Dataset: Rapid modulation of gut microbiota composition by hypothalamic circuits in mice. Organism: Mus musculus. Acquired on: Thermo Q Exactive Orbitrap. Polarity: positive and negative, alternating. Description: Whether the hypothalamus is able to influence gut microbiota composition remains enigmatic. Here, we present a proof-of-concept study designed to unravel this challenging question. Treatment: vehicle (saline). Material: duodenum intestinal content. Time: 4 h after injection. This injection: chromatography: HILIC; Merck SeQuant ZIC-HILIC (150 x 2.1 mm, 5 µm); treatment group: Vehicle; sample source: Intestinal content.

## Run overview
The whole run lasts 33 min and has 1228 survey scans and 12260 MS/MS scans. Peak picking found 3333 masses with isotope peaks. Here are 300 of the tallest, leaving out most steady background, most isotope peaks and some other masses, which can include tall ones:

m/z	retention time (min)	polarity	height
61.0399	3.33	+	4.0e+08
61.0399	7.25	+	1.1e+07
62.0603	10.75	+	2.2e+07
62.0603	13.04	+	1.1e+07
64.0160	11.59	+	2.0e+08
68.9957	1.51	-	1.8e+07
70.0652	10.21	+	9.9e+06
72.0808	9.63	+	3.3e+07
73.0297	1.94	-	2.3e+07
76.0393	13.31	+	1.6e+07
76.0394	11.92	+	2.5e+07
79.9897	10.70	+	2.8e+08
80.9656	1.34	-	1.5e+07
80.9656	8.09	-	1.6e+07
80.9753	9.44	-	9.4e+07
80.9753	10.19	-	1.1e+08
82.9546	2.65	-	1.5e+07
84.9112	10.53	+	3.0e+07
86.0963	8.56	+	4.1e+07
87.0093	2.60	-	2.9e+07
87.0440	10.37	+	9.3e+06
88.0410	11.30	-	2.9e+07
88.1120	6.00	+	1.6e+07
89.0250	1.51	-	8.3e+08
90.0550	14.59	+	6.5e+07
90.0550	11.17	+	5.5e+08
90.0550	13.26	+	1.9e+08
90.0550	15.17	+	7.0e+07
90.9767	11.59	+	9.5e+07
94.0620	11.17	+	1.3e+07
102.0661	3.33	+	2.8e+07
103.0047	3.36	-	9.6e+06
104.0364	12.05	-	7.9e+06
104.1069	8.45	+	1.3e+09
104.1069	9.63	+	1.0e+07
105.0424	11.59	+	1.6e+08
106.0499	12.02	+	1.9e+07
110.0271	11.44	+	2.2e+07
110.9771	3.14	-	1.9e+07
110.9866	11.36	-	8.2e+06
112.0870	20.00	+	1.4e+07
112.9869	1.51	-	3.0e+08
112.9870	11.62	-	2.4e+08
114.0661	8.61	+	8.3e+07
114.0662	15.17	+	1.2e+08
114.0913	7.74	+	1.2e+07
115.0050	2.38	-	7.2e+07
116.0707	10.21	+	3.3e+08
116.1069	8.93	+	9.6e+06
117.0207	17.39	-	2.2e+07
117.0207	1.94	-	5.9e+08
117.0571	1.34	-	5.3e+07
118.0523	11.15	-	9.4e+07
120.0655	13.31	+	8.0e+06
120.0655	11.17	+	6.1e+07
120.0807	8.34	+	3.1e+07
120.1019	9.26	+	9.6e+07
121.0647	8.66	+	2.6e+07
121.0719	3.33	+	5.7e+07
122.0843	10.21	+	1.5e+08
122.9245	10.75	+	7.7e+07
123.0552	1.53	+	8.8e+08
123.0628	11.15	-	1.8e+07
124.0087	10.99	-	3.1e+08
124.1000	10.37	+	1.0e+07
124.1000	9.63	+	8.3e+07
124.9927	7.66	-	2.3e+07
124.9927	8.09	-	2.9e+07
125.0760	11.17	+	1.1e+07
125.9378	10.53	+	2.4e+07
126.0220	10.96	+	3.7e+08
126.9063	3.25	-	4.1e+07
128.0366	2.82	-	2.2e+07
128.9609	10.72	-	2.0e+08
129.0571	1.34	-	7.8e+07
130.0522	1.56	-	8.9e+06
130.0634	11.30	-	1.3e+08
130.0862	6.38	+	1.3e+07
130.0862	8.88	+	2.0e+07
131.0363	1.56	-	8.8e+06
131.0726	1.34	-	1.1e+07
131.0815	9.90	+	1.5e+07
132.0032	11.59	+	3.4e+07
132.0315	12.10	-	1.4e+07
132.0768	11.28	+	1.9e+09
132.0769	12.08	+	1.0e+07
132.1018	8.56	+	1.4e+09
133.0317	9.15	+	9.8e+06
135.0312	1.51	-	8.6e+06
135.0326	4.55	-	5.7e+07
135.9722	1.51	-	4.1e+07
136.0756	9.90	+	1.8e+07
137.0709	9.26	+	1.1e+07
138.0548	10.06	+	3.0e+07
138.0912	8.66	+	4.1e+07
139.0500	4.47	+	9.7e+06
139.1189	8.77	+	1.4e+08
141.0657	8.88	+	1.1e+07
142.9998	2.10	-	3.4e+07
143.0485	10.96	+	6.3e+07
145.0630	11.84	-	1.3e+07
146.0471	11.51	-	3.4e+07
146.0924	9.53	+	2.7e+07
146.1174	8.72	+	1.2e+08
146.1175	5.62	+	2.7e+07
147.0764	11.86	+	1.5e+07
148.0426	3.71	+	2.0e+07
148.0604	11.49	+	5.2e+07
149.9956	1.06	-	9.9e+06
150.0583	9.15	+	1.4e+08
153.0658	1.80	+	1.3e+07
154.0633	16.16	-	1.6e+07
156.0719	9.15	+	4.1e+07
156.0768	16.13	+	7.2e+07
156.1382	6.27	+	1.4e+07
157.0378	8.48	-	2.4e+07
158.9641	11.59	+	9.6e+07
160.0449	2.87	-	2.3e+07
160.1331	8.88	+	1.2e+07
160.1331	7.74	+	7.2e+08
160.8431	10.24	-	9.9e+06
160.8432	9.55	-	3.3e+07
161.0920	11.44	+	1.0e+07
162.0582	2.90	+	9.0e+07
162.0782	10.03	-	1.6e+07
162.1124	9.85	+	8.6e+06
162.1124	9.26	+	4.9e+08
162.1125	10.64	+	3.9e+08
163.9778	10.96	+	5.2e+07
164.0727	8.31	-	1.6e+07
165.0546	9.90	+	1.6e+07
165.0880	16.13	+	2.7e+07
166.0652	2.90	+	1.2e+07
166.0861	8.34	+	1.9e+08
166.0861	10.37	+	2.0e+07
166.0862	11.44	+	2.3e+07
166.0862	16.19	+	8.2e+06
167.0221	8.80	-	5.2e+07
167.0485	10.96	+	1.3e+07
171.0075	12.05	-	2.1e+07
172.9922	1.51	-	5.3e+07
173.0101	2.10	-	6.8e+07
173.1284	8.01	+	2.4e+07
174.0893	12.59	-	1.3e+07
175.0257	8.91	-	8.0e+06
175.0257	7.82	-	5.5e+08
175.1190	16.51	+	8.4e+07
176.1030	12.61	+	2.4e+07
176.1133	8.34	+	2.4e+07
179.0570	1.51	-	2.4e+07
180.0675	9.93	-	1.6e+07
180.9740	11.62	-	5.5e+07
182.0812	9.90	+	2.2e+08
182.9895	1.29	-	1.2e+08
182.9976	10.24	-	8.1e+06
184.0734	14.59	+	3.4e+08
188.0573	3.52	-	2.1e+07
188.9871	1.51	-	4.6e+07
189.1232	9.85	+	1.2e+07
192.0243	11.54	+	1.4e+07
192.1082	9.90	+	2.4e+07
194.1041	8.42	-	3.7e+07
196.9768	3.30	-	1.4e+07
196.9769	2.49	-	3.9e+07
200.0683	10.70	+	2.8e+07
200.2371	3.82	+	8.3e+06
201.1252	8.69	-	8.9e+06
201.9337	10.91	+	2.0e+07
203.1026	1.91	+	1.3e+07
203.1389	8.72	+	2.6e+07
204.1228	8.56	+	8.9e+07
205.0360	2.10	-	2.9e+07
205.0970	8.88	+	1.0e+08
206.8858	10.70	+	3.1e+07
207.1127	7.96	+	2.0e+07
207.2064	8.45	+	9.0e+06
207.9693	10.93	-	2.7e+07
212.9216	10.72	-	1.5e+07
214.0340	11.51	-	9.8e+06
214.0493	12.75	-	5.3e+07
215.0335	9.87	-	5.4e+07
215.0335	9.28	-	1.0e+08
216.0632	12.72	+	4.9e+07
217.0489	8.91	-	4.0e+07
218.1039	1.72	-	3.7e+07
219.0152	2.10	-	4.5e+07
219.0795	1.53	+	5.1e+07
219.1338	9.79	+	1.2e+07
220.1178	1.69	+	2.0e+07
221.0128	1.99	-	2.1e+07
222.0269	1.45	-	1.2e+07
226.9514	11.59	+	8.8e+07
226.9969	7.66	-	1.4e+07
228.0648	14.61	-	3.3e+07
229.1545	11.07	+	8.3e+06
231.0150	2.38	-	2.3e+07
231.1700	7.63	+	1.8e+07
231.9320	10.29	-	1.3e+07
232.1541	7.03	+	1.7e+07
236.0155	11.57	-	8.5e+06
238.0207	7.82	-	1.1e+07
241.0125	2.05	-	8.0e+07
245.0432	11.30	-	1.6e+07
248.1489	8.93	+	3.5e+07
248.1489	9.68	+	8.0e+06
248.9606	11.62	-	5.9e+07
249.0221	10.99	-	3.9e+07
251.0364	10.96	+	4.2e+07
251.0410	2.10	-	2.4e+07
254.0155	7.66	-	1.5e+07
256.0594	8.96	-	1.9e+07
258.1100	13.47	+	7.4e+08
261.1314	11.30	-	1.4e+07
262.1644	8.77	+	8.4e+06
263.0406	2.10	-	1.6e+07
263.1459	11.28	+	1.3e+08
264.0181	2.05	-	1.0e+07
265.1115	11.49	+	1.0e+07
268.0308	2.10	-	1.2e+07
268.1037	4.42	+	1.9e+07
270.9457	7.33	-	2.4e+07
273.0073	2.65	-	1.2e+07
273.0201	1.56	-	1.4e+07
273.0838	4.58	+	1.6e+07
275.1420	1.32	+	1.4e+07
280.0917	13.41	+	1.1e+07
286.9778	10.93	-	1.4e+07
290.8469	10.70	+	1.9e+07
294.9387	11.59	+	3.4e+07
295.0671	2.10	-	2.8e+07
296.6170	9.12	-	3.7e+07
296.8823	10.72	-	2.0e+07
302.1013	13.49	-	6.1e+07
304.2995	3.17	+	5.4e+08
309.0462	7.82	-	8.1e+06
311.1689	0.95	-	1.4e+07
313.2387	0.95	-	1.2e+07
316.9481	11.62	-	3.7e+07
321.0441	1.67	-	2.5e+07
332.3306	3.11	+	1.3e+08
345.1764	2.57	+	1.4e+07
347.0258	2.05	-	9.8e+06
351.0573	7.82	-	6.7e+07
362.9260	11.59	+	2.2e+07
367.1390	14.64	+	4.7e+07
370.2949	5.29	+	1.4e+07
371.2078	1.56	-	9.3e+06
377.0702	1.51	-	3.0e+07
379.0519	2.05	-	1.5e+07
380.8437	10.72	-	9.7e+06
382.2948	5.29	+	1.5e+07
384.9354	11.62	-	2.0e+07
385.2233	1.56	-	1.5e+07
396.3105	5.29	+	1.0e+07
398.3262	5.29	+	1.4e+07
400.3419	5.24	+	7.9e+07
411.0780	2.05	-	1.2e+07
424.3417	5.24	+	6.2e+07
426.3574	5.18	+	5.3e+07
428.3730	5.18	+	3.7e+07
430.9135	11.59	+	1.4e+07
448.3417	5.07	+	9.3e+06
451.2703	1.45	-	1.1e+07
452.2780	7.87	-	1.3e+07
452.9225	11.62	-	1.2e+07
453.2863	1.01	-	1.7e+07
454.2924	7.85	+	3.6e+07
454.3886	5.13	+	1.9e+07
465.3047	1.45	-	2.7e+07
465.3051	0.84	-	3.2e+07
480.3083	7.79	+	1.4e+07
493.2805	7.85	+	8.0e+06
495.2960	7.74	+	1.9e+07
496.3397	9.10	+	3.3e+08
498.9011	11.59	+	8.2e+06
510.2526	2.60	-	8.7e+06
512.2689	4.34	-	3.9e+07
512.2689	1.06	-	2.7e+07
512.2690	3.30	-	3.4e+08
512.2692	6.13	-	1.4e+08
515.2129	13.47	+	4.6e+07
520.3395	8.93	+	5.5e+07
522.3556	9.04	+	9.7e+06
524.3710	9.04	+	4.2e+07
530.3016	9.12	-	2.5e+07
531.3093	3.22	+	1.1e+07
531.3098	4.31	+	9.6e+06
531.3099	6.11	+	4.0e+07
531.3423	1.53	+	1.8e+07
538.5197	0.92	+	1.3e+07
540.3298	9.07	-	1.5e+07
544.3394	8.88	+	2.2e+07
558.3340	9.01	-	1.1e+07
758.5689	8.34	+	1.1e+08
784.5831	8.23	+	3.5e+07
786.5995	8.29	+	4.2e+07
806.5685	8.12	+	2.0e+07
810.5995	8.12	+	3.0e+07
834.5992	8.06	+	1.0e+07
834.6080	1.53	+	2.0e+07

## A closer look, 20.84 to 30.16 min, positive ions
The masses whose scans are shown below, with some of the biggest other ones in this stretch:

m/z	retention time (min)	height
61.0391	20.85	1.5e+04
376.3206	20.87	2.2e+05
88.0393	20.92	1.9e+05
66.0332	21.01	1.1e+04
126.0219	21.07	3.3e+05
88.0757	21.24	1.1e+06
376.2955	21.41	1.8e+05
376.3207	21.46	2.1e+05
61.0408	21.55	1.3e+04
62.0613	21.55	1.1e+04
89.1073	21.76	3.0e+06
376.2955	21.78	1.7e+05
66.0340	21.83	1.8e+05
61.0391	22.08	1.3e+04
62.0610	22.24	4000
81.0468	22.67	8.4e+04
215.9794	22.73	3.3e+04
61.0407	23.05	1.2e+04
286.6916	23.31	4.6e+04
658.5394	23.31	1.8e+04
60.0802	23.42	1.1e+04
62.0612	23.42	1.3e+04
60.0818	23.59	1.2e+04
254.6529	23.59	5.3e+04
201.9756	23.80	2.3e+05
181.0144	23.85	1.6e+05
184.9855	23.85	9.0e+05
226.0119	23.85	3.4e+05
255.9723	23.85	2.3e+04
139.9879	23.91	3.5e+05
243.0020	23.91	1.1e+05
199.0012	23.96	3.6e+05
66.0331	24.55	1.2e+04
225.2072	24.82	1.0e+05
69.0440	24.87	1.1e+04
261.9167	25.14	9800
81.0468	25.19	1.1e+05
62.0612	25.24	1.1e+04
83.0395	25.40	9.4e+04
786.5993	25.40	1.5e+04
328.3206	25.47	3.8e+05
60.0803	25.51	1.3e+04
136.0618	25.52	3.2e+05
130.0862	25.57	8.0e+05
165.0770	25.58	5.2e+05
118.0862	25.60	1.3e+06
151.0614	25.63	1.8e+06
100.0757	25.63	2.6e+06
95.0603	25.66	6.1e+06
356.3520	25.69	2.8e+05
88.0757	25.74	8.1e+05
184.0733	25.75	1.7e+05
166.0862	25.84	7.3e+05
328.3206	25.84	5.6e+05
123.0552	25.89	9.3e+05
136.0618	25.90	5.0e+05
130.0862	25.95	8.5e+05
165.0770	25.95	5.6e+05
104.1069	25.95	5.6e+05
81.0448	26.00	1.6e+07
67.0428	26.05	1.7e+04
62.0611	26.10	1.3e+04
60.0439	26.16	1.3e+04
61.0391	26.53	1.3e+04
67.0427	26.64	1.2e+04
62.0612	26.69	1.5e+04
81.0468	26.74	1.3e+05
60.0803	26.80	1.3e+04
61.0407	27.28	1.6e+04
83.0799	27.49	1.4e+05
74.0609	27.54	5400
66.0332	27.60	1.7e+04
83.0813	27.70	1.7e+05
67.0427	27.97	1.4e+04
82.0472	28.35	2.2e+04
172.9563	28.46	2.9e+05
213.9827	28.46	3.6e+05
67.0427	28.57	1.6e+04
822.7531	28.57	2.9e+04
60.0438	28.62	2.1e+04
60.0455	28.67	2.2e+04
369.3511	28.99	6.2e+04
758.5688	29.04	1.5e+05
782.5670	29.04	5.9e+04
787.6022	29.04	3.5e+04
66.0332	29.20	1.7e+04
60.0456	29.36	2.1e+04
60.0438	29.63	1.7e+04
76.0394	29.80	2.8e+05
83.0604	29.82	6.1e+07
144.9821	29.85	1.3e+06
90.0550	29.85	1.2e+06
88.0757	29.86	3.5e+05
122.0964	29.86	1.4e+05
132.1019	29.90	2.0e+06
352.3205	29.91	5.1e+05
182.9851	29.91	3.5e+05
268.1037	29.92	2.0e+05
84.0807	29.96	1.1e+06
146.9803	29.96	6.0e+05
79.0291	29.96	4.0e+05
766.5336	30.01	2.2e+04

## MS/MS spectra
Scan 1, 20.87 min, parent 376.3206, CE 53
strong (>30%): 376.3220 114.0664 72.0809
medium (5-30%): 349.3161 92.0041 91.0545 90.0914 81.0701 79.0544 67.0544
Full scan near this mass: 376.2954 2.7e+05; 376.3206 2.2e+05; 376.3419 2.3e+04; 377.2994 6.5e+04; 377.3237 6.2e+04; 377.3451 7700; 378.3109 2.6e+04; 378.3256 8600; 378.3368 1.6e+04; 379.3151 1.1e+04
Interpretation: Likely formula C24H41NO2 ([M+H]+, ion C24H42NO2+). The spectrum may be mixed.

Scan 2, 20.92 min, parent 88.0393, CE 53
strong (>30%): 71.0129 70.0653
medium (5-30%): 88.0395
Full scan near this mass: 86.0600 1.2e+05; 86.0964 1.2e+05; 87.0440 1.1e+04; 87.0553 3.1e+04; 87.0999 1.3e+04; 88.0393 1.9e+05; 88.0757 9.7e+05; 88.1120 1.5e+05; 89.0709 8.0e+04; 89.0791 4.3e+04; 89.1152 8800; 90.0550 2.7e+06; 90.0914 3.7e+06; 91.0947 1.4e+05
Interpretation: The ion is C3H6NO2+. The spectrum may be mixed.

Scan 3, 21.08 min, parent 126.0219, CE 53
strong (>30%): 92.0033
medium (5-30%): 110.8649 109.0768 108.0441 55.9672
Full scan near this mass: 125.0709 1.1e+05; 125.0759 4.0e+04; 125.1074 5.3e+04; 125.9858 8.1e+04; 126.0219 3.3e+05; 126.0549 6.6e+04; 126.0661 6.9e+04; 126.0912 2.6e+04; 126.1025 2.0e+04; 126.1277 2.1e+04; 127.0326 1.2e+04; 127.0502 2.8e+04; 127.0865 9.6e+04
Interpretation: Tentative composition C2H8NO3S+. Much of the strong signal is not assigned to this ion.

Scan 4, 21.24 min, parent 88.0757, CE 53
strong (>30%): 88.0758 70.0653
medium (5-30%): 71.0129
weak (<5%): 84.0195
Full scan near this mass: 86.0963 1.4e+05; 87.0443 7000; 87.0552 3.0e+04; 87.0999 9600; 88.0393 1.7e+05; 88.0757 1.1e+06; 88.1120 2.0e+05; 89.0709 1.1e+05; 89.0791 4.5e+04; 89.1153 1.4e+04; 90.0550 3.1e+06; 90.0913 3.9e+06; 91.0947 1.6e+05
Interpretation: Likely formula C4H9NO ([M+H]+, ion C4H10NO+).
Structure candidates for C4H9NO [M+H]+, most likely first:
- 2-(1-Aziridinyl)ethanol, OCCN1CC1, p=26%
- 2-aminobut-3-en-2-ol, C=CC(C)(N)O, p=5%
- 3-aminobut-3-en-2-ol, C=C(N)C(C)O, p=4%
- something else, p=65%

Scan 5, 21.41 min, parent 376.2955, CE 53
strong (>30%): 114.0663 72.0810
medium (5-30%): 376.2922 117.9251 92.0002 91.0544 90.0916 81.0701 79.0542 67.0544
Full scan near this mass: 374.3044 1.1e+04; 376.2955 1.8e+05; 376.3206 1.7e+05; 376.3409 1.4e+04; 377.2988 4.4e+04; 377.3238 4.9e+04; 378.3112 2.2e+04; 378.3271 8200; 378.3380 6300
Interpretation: Formula candidates: C22H38N3O2+, score 0.90. The first would be C22H37N3O2 as [M+H]+. Assuming C22H38N3O2+: fragments: 114.0663 C4H8N3O+, 91.0544 C7H7+, 72.0810 C4H10N+, 67.0544 C5H7+. The spectrum may be mixed.

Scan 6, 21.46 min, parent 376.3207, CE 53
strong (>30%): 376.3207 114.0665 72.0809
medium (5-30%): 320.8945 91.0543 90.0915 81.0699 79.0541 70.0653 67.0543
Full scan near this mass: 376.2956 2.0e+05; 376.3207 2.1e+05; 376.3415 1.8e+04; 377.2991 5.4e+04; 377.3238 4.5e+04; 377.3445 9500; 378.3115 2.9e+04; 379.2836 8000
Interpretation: Likely formula C24H41NO2 ([M+H]+, ion C24H42NO2+). The spectrum may be mixed.

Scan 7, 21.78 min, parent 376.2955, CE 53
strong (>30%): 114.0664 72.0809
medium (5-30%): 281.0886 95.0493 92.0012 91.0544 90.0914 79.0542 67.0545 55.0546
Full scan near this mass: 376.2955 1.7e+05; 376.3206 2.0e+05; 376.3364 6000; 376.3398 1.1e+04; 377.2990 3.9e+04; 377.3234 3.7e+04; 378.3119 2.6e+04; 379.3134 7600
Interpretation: Formula candidates: C22H38N3O2+, score 0.92. The first would be C22H37N3O2 as [M+H]+. Fragments with one fitting formula: 114.0664 C4H8N3O+, 91.0544 C7H7+, 79.0542 C6H7+, 72.0809 C4H10N+, 67.0545 C5H7+. The spectrum may be mixed.

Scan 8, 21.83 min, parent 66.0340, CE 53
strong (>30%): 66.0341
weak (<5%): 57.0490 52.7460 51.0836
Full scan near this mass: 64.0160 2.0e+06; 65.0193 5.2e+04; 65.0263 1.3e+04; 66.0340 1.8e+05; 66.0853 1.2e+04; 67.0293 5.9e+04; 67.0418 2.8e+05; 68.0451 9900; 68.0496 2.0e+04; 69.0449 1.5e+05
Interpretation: Tentative composition C4H4N+. Another ion of the same compound would help confirm this.

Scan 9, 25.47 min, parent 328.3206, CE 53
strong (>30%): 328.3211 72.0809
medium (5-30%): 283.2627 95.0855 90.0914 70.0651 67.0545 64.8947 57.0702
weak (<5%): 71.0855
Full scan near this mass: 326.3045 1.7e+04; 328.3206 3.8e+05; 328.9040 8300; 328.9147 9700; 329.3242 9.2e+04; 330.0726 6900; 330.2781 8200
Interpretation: Likely formula C20H41NO2 ([M+H]+, ion C20H42NO2+). Class: Fatty Acyls.
Structure candidates for C20H41NO2 [M+H]+, most likely first:
- 2-(dimethylamino)ethyl hexadecanoate, CCCCCCCCCCCCCCCC(=O)OCCN(C)C, p=16%
- 1-(dimethylamino)ethyl hexadecanoate, CCCCCCCCCCCCCCCC(=O)OC(C)N(C)C, p=9%
- something else, p=75%

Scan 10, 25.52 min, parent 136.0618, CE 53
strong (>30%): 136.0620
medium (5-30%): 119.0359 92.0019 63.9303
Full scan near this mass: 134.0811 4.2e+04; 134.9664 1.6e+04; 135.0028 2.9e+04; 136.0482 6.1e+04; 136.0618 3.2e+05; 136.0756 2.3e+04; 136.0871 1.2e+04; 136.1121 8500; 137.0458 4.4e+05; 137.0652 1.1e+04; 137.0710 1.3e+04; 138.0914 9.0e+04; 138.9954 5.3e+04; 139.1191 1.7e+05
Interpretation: The ion is C5H6N5+.

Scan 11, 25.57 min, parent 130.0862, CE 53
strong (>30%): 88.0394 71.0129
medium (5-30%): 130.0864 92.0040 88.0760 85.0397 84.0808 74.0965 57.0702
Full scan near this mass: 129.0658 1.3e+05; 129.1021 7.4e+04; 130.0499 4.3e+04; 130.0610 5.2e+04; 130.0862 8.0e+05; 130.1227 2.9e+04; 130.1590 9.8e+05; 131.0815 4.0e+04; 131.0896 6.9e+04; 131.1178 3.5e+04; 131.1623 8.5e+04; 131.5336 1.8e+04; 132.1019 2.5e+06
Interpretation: Fragment formulas: 88.0394 C3H6NO2+, 71.0129 C3H3O2+, 57.0702 C4H9+. Likely formula C6H11NO2 ([M+H]+, ion C6H12NO2+).
Structure candidates for C6H11NO2 [M+H]+, most likely first:
- CC(C)NC(=O)C=CO (in silico), p=9%
- 3-propoxyprop-2-enamide, CCCOC=CC(N)=O, p=3%
- 3-hydroxy-N-propylprop-2-enamide, CCCNC(=O)C=CO, p=3%
- something else, p=85%

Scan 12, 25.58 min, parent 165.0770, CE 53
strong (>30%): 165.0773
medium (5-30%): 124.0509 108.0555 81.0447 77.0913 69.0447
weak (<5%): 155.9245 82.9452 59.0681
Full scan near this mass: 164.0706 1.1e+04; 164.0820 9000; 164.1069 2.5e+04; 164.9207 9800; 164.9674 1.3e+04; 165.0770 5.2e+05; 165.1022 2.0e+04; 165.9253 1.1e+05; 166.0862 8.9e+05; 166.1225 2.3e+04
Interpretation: The ion is C7H9N4O+.

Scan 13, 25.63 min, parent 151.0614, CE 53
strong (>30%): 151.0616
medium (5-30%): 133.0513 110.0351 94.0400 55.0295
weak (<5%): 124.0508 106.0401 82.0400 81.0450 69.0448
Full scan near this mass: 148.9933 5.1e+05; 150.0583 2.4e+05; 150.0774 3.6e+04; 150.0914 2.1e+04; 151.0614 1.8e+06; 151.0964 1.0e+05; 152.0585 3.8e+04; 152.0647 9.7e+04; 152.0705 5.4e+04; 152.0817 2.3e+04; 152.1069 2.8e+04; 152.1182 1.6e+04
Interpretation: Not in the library, but it fragments like Hypoxanthine (O=c1[nH]cnc2[nH]cnc12) offset by +14.0157 = +CH2. Likely C6H6N4O, observed as [M+H]+. The scaffold is a hypothesis.

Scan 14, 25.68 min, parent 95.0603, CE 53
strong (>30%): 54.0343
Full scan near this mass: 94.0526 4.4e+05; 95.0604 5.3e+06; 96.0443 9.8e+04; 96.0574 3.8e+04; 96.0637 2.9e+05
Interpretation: The ion is C5H7N2+.

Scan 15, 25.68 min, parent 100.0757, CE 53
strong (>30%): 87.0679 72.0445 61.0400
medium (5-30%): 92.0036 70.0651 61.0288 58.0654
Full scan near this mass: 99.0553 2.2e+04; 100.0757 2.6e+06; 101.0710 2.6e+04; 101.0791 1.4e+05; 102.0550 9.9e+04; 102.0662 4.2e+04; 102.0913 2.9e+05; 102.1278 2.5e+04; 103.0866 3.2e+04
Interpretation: The ion is C5H10NO+.

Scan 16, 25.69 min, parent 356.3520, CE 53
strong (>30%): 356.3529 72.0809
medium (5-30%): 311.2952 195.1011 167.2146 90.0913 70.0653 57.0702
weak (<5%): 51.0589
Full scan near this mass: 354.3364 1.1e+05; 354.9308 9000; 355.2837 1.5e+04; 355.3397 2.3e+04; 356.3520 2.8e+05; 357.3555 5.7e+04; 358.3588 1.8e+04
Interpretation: Likely formula C22H45NO2 ([M+H]+, ion C22H46NO2+).
Structure candidates for C22H45NO2 [M+H]+, most likely first:
- 2-(dimethylamino)ethyl octadecanoate, CCCCCCCCCCCCCCCCCC(=O)OCCN(C)C, p=28%
- 1-(dimethylamino)ethyl octadecanoate, CCCCCCCCCCCCCCCCCC(=O)OC(C)N(C)C, p=4%
- something else, p=68%

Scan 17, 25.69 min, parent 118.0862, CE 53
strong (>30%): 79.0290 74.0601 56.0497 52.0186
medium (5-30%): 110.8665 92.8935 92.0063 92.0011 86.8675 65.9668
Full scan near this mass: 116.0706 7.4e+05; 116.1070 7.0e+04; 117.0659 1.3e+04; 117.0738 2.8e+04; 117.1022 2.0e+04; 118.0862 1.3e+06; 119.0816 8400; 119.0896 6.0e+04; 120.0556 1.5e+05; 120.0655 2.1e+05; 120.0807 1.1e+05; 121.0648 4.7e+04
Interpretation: The ion is C5H12NO2+.

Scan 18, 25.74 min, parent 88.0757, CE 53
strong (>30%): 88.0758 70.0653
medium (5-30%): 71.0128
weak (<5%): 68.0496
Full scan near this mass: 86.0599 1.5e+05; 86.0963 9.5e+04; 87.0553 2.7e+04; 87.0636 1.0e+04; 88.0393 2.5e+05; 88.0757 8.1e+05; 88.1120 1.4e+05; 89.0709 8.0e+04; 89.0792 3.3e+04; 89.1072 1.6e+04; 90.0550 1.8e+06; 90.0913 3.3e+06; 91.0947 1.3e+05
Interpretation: Likely formula C4H9NO ([M+H]+, ion C4H10NO+).
Structure candidates for C4H9NO [M+H]+, most likely first:
- 2-(1-Aziridinyl)ethanol, OCCN1CC1, p=15%
- pyrrolidin-3-ol, OC1CCNC1, p=6%
- Morpholine, C1COCCN1, p=6%
- 3-aminobutan-2-one, CC(=O)C(C)N, p=4%
- something else, p=69%

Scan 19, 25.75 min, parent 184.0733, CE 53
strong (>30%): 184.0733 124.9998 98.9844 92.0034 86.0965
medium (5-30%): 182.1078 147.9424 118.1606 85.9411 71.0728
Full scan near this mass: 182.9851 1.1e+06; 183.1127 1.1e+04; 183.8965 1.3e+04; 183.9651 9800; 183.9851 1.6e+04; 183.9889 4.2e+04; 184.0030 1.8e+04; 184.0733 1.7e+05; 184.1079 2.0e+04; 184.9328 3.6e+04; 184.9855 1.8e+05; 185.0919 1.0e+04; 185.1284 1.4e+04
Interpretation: Fragments: 124.9998 C2H6O4P+, 98.9844 H4O4P+, 86.0965 C5H12N+. The ion is C5H15NO4P+. Class: Organic phosphoric acids and derivatives.

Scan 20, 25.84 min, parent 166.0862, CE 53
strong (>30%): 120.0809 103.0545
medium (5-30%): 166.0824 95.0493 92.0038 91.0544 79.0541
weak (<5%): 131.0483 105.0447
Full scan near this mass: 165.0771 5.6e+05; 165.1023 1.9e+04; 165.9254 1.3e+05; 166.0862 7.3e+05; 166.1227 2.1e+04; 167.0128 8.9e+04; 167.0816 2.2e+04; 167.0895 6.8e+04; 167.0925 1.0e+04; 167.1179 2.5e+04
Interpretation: Neutral formula C9H11NO2 ([M+H]+); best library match Phenylalanine, SMILES NC(Cc1ccccc1)C(=O)O.

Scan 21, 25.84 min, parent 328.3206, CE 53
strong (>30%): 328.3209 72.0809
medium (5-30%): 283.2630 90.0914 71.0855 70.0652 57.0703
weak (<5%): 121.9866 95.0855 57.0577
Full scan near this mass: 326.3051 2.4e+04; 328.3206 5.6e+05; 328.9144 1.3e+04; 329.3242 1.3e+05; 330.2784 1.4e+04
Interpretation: Fragments: 283.2630 C18H35O2+, 90.0914 C4H12NO+, 72.0809 C4H10N+, 71.0855 C5H11+, 70.0652 C4H8N+, 57.0703 C4H9+. Likely formula C20H41NO2 ([M+H]+, ion C20H42NO2+). Class: Fatty Acyls.
Structure candidates for C20H41NO2 [M+H]+, most likely first:
- 2-(dimethylamino)ethyl hexadecanoate, CCCCCCCCCCCCCCCC(=O)OCCN(C)C, p=16%
- 1-(dimethylamino)ethyl hexadecanoate, CCCCCCCCCCCCCCCC(=O)OC(C)N(C)C, p=9%
- something else, p=75%

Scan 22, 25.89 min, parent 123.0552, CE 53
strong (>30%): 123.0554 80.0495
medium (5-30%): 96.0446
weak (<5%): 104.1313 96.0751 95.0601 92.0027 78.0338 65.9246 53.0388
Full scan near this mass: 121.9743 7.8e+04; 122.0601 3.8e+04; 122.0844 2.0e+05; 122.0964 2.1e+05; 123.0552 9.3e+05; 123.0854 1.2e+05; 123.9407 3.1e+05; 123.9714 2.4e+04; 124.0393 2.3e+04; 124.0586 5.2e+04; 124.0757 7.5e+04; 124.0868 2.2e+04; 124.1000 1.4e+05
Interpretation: Peaks explained: 96.0446 C5H6NO+, 95.0601 C5H7N2+, 80.0495 C5H6N+, 78.0338 C5H4N+. The ion is C6H7N2O+. Class: Pyridines and derivatives.

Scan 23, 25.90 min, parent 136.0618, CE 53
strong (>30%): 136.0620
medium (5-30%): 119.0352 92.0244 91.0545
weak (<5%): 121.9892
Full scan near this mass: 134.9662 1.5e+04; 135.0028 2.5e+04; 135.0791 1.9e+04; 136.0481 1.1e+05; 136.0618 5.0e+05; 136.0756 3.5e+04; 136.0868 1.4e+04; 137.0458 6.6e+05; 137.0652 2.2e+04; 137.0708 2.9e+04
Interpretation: Assigned product ions: 119.0352 C5H3N4+, 92.0244 C4H2N3+. The ion is C5H6N5+. Class: Imidazopyrimidines.

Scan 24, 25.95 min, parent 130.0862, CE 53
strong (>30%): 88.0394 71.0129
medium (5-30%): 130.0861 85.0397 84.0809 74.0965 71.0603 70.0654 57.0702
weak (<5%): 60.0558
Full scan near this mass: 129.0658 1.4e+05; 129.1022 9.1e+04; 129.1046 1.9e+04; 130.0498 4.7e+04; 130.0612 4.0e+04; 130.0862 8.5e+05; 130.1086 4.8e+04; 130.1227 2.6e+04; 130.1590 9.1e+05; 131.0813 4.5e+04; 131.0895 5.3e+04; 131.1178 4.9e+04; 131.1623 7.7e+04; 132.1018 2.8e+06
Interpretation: Assigned product ions: 88.0394 C3H6NO2+, 71.0129 C3H3O2+. Likely formula C6H11NO2 ([M+H]+, ion C6H12NO2+).
Structure candidates for C6H11NO2 [M+H]+, most likely first:
- CC(C)NC(=O)C=CO (in silico), p=9%
- 3-propoxyprop-2-enamide, CCCOC=CC(N)=O, p=3%
- 3-hydroxy-N-propylprop-2-enamide, CCCNC(=O)C=CO, p=3%
- something else, p=85%

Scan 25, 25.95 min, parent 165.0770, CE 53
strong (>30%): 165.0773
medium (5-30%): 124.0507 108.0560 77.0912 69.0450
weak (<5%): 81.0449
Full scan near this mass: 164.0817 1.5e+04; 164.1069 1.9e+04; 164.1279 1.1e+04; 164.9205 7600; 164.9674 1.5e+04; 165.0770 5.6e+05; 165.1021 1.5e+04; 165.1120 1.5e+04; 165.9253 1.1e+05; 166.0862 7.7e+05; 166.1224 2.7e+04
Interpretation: The ion is C7H9N4O+.

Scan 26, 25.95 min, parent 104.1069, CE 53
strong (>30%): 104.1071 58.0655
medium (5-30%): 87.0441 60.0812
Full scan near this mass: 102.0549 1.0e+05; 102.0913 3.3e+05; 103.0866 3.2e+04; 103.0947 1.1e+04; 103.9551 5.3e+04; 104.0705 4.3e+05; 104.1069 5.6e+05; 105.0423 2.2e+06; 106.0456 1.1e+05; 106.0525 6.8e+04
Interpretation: The ion is C5H14NO+. Class: Organonitrogen compounds.

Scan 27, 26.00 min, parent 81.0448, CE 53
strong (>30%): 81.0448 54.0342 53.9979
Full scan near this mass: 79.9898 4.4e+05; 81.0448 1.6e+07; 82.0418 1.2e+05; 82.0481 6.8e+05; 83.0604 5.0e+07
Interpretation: Likely formula C4H4N2 ([M+H]+, ion C4H5N2+).

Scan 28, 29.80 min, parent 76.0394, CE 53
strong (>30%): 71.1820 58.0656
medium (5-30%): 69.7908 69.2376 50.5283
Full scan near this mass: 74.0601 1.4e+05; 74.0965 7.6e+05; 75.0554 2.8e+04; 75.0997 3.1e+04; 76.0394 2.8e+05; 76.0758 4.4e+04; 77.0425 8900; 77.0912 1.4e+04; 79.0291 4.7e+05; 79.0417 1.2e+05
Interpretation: Tentative composition C2H6NO2+. This scan alone may not settle the call. Much of the strong signal is not assigned to this ion.

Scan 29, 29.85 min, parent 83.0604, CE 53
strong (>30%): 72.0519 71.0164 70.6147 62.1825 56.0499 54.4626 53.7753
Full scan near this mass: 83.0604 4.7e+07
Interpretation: Likely formula C4H6N2 ([M+H]+, ion C4H7N2+). Much of the strong signal is not assigned to this ion.

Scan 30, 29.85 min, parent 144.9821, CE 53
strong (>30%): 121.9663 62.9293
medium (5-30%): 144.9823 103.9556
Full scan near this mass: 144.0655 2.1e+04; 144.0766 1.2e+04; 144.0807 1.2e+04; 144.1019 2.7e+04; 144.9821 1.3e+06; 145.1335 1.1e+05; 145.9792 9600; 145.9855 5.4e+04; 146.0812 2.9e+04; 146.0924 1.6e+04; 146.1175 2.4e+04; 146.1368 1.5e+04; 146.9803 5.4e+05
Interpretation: Reads as inorganic or metal-containing ion.

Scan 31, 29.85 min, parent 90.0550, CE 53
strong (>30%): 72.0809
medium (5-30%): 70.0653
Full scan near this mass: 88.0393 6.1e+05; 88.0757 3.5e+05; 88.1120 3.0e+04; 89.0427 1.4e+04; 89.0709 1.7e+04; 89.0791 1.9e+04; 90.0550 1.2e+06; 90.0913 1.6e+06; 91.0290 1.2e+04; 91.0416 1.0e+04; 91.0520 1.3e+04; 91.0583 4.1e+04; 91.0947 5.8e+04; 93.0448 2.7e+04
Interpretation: The ion is C3H8NO2+. Much of the strong signal is not assigned to this ion. The spectrum may be mixed.

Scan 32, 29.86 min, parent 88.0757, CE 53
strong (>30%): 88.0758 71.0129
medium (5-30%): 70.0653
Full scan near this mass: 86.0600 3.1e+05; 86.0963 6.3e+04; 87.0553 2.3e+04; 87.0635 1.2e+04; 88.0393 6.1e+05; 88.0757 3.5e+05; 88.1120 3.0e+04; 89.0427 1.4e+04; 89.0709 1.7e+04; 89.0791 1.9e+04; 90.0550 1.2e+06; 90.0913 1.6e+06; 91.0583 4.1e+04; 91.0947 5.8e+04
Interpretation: The ion is C4H10NO+. This scan alone may not settle the call. The spectrum may be mixed.

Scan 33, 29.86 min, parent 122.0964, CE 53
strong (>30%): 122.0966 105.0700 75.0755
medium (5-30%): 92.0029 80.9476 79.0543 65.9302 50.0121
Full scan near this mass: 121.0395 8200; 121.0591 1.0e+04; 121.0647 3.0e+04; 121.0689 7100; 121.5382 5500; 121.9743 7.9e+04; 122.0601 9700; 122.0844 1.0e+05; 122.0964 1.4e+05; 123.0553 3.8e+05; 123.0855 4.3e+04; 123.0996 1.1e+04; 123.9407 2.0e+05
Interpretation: The ion is C8H12N+. The spectrum may be mixed.

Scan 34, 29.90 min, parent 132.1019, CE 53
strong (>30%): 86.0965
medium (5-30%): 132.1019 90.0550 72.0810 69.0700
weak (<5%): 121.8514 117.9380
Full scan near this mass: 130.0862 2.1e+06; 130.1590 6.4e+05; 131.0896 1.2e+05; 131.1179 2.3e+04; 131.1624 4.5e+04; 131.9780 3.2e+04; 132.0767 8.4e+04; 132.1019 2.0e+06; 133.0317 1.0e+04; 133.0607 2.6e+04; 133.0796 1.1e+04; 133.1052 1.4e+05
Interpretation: Tentatively Leucine, CC(C)CC(N)C(=O)O or a related isomer (C6H13NO2, [M+H]+). Class: Carboxylic acids and derivatives.
Structure candidates for C6H13NO2 [M+H]+, most likely first:
- Leucine, CC(C)CC(N)C(=O)O, p=27%
- Isoleucine, CCC(C)C(N)C(=O)O, p=9%
- something else, p=64%

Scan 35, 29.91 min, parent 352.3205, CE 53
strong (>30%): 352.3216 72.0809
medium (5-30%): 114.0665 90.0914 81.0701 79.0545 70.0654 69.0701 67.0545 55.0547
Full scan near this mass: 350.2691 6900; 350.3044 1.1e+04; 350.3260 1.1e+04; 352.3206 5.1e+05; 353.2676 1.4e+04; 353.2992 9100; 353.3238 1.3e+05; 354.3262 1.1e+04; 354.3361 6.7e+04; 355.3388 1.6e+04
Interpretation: Tentatively 2-(dimethylamino)ethyl (9Z,12Z)-octadeca-9,12-dienoate, CCCCCC=CCC=CCCCCCCCC(=O)OCCN(C)C or a related isomer (C22H41NO2, [M+H]+).

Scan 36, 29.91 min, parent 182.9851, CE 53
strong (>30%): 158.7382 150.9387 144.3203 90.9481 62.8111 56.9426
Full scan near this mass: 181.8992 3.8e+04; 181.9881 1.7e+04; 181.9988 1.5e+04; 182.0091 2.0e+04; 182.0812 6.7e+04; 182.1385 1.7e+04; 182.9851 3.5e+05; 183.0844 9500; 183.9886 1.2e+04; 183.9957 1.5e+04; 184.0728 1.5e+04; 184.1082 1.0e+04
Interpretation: Reads as inorganic or metal-containing ion. This scan alone may not settle the call.

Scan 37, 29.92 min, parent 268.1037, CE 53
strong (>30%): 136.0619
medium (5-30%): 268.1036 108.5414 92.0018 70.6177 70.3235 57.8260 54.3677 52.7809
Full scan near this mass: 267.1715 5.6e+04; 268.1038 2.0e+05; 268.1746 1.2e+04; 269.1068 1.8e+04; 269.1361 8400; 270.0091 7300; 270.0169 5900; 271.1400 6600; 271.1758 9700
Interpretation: Likely formula C10H13N5O4 ([M+H]+, ion C10H14N5O4+). This scan alone may not settle the call.
Structure candidates for C10H13N5O4 [M+H]+, most likely first:
- Adenosine, Nc1ncnc2c1ncn2C1OC(CO)C(O)C1O, p=31%
- 2-(hydroxymethyl)-5-(2-imino-1H-purin-9-yl)oxolane-3,4-diol, N=c1nc2c(c[nH]1)ncn2C1OC(CO)C(O)C1O, p=4%
- 2-(6-aminopurin-9-yl)oxane-3,4,5-triol, Nc1ncnc2c1ncn2C1OCC(O)C(O)C1O, p=3%
- something else, p=62%

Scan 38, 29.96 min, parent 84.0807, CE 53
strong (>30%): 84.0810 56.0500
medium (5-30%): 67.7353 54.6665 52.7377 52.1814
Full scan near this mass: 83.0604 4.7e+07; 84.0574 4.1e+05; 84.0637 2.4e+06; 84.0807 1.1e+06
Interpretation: The ion is C5H10N+. This scan alone may not settle the call. The spectrum may be mixed.

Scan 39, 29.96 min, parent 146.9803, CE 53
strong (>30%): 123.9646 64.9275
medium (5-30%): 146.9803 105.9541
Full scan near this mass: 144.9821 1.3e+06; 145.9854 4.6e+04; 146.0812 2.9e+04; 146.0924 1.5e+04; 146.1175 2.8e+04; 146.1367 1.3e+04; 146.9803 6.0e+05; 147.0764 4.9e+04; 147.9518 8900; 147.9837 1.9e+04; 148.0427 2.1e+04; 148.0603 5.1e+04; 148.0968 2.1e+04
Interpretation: Reads as inorganic or metal-containing ion.

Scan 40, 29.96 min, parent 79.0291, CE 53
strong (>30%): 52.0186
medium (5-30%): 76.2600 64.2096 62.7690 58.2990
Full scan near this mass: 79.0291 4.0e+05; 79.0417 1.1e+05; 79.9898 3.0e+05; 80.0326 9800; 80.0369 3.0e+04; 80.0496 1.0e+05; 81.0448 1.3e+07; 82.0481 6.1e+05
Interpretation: Likely formula C4H2N2 ([M+H]+, ion C4H3N2+). This scan alone may not settle the call.
Structure candidates for C4H2N2 [M+H]+, most likely first:
- fumaronitrile, N#CC=CC#N, p=33%
- something else, p=67%

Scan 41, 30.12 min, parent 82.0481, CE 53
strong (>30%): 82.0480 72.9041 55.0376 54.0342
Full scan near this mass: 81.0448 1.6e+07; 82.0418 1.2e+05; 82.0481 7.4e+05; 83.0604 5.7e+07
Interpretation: The ion is C4H5N2+. The selected precursor is its M+1 isotope peak.

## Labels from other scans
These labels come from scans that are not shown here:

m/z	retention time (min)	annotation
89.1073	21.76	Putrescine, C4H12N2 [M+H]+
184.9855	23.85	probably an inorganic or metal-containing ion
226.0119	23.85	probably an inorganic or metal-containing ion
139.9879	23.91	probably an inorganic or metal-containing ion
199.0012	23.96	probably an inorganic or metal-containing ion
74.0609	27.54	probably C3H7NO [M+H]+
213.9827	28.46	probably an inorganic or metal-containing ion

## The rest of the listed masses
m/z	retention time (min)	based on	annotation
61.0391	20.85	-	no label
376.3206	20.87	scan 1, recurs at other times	probably C24H41NO2 [M+H]+ (the spectrum may be mixed) (perhaps background, or a peak's tail)
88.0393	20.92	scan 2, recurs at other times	probably C3H6NO2+ (the spectrum may be mixed) (perhaps background, or a peak's tail)
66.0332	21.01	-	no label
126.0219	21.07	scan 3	tentatively C2H8NO3S+ (the spectrum may be mixed)
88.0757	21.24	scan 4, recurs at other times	probably C4H9NO [M+H]+ (perhaps background, or a peak's tail)
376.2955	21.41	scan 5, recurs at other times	no label (perhaps background, or a peak's tail)
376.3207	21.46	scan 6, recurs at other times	probably C24H41NO2 [M+H]+ (the spectrum may be mixed) (perhaps background, or a peak's tail)
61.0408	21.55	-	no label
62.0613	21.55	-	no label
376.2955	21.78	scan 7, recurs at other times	no label (perhaps background, or a peak's tail)
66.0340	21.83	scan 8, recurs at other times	tentatively C4H4N+ (perhaps background, or a peak's tail)
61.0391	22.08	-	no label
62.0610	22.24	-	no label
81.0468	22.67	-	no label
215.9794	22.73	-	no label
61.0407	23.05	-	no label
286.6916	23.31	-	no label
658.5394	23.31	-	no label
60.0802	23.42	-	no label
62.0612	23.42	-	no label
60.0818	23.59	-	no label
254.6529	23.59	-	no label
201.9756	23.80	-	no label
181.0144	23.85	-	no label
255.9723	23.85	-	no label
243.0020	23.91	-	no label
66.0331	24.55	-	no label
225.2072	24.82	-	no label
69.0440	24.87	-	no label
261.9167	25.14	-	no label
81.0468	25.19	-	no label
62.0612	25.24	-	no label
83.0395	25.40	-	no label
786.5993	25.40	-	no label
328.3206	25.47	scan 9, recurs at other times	probably C20H41NO2 [M+H]+ (perhaps background, or a peak's tail)
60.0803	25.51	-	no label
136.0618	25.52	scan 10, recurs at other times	C5H6N5+ (perhaps background, or a peak's tail)
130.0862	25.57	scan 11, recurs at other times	probably C6H11NO2 [M+H]+ (perhaps background, or a peak's tail)
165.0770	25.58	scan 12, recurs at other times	C7H9N4O+ (perhaps background, or a peak's tail)
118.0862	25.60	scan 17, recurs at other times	C5H12NO2+ (perhaps background, or a peak's tail)
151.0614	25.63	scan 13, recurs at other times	probably C6H6N4O [M+H]+ (perhaps background, or a peak's tail)
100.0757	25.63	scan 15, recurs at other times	C5H10NO+ (perhaps background, or a peak's tail)
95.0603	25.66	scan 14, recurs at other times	C5H7N2+ (perhaps background, or a peak's tail)
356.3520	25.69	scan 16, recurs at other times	probably C22H45NO2 [M+H]+ (perhaps background, or a peak's tail)
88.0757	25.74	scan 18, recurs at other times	probably C4H9NO [M+H]+ (perhaps background, or a peak's tail)
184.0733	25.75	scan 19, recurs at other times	C5H15NO4P+ (perhaps background, or a peak's tail)
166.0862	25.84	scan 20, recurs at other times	putatively Phenylalanine, C9H11NO2 [M+H]+ (perhaps background, or a peak's tail)
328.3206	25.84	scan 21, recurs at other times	probably C20H41NO2 [M+H]+ (perhaps background, or a peak's tail)
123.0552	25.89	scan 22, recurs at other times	C6H7N2O+ (perhaps background, or a peak's tail)
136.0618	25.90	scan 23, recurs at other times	C5H6N5+ (perhaps background, or a peak's tail)
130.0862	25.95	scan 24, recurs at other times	probably C6H11NO2 [M+H]+ (perhaps background, or a peak's tail)
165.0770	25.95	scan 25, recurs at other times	C7H9N4O+ (perhaps background, or a peak's tail)
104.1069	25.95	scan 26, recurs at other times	C5H14NO+ (perhaps background, or a peak's tail)
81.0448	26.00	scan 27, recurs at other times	probably C4H4N2 [M+H]+ (perhaps background, or a peak's tail)
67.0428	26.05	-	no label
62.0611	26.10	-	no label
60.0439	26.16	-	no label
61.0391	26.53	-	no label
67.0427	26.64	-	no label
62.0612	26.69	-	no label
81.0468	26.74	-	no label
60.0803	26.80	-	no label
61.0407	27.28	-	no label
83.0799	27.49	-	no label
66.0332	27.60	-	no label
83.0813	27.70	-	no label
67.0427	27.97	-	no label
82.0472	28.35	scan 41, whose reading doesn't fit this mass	no label
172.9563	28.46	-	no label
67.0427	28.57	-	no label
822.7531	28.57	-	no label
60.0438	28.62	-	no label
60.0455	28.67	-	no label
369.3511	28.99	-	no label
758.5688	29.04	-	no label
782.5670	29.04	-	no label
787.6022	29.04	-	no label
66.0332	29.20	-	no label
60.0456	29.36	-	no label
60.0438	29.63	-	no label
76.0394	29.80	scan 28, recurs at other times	tentatively C2H6NO2+ (the spectrum may be mixed) (perhaps background, or a peak's tail)
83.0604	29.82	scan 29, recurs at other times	probably C4H6N2 [M+H]+ (the spectrum may be mixed) (perhaps background, or a peak's tail)
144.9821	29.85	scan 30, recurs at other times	probably an inorganic or metal-containing ion (perhaps background, or a peak's tail)
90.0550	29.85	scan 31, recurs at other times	probably C3H8NO2+ (the spectrum may be mixed) (perhaps background, or a peak's tail)
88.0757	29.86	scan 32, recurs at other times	probably C4H10NO+ (the spectrum may be mixed) (perhaps background, or a peak's tail)
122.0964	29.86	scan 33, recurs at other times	probably C8H12N+ (the spectrum may be mixed) (perhaps background, or a peak's tail)
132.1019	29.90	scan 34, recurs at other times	tentatively Leucine or an isomer, C6H13NO2 [M+H]+ (perhaps background, or a peak's tail)
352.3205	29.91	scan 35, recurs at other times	tentatively 2-(dimethylamino)ethyl (9Z,12Z)-octadeca-9,12-dienoate or an isomer, C22H41NO2 [M+H]+ (perhaps background, or a peak's tail)
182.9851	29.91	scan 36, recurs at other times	probably an inorganic or metal-containing ion (perhaps background, or a peak's tail)
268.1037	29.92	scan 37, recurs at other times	probably C10H13N5O4 [M+H]+ (perhaps background, or a peak's tail)
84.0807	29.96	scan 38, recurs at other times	probably C5H10N+ (the spectrum may be mixed) (perhaps background, or a peak's tail)
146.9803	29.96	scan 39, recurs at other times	probably an inorganic or metal-containing ion (perhaps background, or a peak's tail)
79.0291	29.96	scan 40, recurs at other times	probably C4H2N2 [M+H]+ (perhaps background, or a peak's tail)
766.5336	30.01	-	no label